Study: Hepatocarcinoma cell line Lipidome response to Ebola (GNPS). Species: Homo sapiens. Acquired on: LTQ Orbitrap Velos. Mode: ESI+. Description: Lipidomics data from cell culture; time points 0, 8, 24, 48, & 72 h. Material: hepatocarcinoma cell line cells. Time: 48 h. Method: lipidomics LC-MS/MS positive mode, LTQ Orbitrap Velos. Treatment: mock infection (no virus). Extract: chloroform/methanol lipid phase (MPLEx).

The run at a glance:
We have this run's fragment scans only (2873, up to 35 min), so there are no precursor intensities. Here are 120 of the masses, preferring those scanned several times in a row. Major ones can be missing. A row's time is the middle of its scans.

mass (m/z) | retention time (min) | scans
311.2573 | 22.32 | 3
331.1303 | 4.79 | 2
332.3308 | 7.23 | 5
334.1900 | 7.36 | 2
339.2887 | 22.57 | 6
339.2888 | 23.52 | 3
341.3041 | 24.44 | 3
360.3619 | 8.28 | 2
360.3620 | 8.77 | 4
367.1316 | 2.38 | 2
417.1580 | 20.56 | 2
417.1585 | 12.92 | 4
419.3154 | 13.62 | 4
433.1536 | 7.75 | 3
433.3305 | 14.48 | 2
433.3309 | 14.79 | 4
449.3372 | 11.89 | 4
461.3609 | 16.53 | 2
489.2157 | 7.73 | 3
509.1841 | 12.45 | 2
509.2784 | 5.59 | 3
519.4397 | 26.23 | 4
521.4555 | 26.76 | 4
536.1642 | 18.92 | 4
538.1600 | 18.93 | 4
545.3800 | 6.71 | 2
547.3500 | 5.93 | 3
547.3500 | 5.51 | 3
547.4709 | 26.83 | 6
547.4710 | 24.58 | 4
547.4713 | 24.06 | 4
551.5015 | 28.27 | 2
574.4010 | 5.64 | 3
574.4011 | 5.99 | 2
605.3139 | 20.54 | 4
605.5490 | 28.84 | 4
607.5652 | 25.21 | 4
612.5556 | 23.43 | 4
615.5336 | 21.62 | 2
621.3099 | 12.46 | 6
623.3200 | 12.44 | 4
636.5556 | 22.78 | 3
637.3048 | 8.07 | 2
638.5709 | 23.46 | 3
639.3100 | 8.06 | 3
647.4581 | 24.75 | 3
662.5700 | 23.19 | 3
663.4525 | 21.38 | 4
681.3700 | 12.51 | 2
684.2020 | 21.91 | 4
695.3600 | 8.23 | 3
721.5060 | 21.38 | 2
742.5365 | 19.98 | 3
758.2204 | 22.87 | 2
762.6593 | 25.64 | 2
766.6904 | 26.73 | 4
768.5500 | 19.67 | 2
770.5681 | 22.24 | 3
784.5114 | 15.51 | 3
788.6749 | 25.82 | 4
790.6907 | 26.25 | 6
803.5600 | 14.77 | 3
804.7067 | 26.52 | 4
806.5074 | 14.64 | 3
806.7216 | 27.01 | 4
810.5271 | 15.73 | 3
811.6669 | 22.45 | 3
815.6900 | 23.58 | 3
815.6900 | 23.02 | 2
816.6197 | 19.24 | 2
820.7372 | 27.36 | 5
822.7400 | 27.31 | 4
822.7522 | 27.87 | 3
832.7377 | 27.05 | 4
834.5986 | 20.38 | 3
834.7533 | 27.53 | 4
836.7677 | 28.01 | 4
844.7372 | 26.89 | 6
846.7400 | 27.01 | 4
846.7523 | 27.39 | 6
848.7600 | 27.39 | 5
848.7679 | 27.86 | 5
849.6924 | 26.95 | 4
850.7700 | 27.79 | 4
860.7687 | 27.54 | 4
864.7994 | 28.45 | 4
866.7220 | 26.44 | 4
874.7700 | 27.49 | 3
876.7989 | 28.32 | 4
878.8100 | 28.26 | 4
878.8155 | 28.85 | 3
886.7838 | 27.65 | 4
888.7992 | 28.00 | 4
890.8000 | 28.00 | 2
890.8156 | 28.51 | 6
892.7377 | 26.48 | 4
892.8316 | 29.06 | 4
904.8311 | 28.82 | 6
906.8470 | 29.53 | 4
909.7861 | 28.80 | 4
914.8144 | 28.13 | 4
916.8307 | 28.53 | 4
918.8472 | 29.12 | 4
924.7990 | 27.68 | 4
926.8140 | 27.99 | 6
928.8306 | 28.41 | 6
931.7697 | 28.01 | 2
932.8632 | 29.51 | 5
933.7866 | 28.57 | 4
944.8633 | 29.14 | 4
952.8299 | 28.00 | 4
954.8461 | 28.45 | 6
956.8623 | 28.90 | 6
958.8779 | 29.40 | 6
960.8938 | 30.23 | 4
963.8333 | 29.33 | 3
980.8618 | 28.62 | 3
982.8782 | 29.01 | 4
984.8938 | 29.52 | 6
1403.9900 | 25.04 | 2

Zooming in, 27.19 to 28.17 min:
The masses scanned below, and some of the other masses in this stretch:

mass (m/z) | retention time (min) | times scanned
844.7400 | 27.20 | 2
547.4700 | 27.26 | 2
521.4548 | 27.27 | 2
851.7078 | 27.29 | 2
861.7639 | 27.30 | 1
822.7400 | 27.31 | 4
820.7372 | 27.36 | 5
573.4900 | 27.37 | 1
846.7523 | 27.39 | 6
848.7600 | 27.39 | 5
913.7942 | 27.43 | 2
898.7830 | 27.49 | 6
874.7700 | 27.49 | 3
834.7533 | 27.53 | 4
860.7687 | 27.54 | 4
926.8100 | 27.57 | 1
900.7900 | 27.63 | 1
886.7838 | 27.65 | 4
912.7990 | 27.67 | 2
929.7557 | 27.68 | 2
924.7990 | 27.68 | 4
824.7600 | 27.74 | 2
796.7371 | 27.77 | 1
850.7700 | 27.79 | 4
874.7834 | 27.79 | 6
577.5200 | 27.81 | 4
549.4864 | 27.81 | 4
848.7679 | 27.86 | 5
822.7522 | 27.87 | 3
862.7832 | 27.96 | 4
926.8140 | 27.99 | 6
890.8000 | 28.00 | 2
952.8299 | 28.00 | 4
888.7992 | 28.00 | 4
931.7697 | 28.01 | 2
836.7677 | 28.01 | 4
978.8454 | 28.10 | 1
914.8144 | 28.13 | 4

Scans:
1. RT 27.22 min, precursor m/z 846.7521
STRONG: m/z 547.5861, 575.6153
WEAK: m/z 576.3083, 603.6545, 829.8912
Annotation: Composition C53H100NO6+; not identified further. This scan alone may not settle the call.

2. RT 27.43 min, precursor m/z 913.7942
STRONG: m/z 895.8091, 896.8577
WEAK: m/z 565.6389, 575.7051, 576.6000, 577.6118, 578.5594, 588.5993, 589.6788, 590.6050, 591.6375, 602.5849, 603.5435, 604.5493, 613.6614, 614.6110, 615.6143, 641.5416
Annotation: Best ion formula, uncertain: C57H105N2O6+. Another ion of the same compound would help confirm this.

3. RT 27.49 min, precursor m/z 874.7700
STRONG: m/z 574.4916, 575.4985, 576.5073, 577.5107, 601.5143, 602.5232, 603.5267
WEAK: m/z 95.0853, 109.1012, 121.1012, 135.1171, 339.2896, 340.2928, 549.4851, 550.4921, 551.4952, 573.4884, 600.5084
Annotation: By mass alone: 135.1171 C10H15+, 121.1012 C9H13+, 109.1012 C8H13+, 95.0853 C7H11+.

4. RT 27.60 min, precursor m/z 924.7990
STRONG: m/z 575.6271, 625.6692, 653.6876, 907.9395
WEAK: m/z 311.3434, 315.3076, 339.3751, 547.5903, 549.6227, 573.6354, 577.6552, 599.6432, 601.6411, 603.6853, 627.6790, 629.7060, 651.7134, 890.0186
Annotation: Best ion formula, uncertain: C59H106NO6+. Much of the strong signal is not assigned to this ion.

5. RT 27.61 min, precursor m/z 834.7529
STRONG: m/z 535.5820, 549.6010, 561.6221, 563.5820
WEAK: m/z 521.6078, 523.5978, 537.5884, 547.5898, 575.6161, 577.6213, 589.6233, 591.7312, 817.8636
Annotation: Composition C52H100NO6+; not identified further. This scan alone may not settle the call.

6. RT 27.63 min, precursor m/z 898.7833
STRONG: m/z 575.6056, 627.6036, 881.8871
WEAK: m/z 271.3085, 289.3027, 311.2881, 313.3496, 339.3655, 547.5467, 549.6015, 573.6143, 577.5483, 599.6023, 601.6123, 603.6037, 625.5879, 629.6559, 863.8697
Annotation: Best ion formula, uncertain: C57H104NO6+.

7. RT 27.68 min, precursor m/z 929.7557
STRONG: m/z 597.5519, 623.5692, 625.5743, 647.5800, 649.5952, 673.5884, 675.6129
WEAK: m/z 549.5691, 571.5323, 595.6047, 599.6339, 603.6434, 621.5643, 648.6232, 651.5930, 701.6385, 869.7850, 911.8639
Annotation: Composition C59H102NaO6+; not identified further. This scan alone may not settle the call.

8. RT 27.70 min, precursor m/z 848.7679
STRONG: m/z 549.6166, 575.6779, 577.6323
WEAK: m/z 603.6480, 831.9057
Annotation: Best ion formula, uncertain: C53H102NO6+. This scan alone may not settle the call.

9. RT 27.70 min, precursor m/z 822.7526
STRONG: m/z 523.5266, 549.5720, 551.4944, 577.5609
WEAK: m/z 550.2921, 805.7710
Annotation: Best ion formula, uncertain: C51H100NO6+. This scan alone may not settle the call.

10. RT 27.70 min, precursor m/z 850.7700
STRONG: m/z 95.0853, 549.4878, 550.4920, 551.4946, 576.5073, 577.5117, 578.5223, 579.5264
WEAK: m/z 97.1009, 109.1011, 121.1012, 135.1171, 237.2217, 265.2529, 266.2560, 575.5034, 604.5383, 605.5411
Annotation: By mass alone: 135.1171 C10H15+, 121.1012 C9H13+, 109.1011 C8H13+, 97.1009 C7H13+, 95.0853 C7H11+.

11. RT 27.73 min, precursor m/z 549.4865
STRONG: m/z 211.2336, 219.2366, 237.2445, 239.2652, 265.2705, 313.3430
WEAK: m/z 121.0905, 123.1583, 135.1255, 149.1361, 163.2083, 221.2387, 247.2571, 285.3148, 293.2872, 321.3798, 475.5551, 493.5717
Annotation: Best ion formula, uncertain: C35H65O4+. Much of the strong signal is not assigned to this ion.

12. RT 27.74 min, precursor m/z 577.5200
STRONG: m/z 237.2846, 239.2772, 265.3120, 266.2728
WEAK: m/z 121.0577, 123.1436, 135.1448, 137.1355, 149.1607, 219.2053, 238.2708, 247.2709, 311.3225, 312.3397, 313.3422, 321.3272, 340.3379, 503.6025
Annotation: Best ion formula, uncertain: C37H69O4+. This scan alone may not settle the call. Much of the strong signal is not assigned to this ion.

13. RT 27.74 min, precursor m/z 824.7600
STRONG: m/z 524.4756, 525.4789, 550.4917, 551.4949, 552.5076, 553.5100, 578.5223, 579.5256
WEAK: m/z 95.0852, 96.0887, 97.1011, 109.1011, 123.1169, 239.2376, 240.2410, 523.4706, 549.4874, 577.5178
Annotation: Best ion formula, uncertain: C51H100NO6+. What was isolated is the M+2 isotope of that ion.

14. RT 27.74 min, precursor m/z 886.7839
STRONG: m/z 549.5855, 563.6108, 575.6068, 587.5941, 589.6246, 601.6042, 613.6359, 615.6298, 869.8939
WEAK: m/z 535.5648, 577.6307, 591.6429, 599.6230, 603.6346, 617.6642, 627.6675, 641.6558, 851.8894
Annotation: Best ion formula, uncertain: C56H104NO6+.

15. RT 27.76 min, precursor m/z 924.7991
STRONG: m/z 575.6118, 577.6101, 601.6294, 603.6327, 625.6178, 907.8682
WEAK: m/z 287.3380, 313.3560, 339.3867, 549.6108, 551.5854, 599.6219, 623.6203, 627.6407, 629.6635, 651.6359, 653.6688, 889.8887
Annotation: Best ion formula, uncertain: C59H106NO6+. Confidence 0.80. Likely class: Glycerolipids.
Annotated peaks:
- 575.6118: C40H79O+
- 601.6294: C42H81O+
- 625.6178: C43H79NO+•

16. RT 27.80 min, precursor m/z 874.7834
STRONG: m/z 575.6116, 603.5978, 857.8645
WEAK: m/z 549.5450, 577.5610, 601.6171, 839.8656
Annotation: Best ion formula, uncertain: C55H104NO6+. Confidence 0.50.
Annotated peaks:
- 575.6116: C40H79O+

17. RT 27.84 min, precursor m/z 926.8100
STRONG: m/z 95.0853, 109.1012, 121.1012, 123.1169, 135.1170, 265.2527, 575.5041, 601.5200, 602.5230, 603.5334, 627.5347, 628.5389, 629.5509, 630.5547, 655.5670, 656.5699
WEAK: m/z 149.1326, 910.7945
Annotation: By mass alone: 149.1326 C11H17+, 135.1170 C10H15+, 123.1169 C9H15+, 121.1012 C9H13+, 109.1012 C8H13+, 95.0853 C7H11+.

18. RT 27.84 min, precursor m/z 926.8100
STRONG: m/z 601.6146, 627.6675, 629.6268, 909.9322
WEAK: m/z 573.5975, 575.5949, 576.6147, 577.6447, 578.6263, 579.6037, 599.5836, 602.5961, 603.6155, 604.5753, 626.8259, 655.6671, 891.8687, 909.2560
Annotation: Best ion formula, uncertain: C59H106NO6+. What was isolated is the M+2 isotope of that ion.

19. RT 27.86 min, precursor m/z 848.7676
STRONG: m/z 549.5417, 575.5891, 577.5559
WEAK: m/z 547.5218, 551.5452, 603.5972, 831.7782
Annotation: Composition C53H102NO6+; not identified further. This scan alone may not settle the call.

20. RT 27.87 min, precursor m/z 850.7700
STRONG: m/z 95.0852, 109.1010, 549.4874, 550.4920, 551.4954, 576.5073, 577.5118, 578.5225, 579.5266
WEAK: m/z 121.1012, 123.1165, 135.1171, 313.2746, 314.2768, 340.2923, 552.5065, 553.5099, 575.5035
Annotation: By mass alone: 135.1171 C10H15+, 123.1165 C9H15+, 121.1012 C9H13+, 109.1010 C8H13+, 95.0852 C7H11+.

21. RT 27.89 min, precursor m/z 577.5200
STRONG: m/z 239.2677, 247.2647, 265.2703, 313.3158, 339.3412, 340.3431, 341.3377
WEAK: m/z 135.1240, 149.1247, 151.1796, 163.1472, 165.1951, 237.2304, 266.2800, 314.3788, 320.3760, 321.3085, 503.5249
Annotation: Composition C37H69O4+; not identified further. This scan alone may not settle the call. Much of the strong signal is not assigned to this ion.

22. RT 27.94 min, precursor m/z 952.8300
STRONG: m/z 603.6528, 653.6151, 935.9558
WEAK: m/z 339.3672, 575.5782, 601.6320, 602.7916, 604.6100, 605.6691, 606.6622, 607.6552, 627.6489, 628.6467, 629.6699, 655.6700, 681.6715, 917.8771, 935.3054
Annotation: Best ion formula, uncertain: C61H110NO6+.

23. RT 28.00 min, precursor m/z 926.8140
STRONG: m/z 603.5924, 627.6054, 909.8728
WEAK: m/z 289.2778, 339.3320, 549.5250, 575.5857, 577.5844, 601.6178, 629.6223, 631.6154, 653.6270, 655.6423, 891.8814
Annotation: Best ion formula, uncertain: C59H108NO6+. This scan alone may not settle the call.

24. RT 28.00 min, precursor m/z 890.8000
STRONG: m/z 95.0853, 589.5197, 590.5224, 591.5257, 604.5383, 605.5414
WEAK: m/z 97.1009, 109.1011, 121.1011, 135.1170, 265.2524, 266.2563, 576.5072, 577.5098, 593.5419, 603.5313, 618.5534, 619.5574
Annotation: By mass alone: 135.1170 C10H15+, 121.1011 C9H13+, 109.1011 C8H13+, 97.1009 C7H13+, 95.0853 C7H11+.

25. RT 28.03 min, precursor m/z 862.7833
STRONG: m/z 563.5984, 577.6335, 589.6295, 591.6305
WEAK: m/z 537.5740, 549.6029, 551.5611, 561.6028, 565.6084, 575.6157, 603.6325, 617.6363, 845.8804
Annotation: Best ion formula, uncertain: C54H104NO6+. Confidence 0.57.
Annotated peaks:
- 589.6295: C41H81O+

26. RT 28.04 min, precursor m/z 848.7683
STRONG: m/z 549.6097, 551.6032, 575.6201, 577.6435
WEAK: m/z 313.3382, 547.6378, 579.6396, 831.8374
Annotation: Best ion formula, uncertain: C53H102NO6+.

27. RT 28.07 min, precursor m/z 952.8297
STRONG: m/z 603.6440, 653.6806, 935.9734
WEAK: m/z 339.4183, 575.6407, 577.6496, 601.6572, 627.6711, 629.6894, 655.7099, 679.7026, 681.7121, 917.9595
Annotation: Best ion formula, uncertain: C61H110NO6+.

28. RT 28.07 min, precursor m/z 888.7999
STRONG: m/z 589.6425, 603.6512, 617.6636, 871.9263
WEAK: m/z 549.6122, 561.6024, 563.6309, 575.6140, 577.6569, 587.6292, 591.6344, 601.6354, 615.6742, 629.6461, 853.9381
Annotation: Best ion formula, uncertain: C56H106NO6+. This scan alone may not settle the call.

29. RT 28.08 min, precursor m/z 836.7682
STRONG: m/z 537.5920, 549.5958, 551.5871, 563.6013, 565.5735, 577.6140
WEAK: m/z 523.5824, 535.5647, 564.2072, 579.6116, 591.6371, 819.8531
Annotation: Best ion formula, uncertain: C52H102NO6+. This scan alone may not settle the call. Confidence 0.79.
Annotated peaks:
- 523.5824: C36H75O+
- 549.5958: C38H77O+

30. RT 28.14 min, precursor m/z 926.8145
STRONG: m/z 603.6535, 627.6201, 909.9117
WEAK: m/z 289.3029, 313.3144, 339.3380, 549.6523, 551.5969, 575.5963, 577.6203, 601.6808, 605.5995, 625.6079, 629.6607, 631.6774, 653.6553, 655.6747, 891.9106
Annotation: Best ion formula, uncertain: C59H108NO6+.

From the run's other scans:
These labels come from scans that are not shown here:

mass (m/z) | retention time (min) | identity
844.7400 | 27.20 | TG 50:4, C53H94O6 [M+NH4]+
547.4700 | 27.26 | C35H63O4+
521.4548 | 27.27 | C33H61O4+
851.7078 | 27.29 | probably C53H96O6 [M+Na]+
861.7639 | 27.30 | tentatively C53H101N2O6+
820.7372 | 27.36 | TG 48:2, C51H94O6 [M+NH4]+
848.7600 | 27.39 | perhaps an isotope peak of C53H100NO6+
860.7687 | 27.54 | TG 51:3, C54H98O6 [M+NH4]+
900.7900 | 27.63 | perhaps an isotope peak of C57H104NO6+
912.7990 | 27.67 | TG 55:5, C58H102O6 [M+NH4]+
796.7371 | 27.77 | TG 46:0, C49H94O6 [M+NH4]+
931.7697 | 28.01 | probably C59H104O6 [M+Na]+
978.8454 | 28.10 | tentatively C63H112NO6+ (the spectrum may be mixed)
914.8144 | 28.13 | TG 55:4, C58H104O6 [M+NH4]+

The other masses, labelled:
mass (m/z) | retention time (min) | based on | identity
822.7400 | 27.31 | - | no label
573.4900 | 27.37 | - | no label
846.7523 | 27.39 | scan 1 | probably C53H100NO6+
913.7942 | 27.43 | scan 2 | tentatively C57H105N2O6+
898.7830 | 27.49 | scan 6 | tentatively C57H104NO6+
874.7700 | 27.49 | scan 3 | no label
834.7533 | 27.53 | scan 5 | probably C52H100NO6+
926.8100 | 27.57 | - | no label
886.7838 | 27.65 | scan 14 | tentatively C56H104NO6+
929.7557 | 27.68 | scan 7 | probably C59H102NaO6+
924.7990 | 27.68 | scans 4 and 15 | tentatively C59H106NO6+ (the spectrum may be mixed)
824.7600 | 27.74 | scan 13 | perhaps an isotope peak of C51H100NO6+
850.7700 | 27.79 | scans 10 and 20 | no label
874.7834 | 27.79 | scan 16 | tentatively C55H104NO6+
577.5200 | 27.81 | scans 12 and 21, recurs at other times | tentatively C37H69O4+ (the spectrum may be mixed) (perhaps background, or a peak's tail)
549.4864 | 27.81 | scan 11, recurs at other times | tentatively C35H65O4+ (the spectrum may be mixed) (perhaps background, or a peak's tail)
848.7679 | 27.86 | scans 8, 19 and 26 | tentatively C53H102NO6+
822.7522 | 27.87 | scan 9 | tentatively C51H100NO6+
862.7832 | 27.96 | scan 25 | tentatively C54H104NO6+
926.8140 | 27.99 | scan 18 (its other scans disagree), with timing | probably [M+NH4]+ of the molecule that gives 931.7697 (C59H104O6)
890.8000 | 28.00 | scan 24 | no label
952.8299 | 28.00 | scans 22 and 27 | tentatively C61H110NO6+
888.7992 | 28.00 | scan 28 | tentatively C56H106NO6+
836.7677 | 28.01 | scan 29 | tentatively C52H102NO6+

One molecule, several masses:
- At 28.01 min, 2 masses probably come from one molecule, C59H104O6: 931.7697 [M+Na]+ and 926.8140 [M+NH4]+.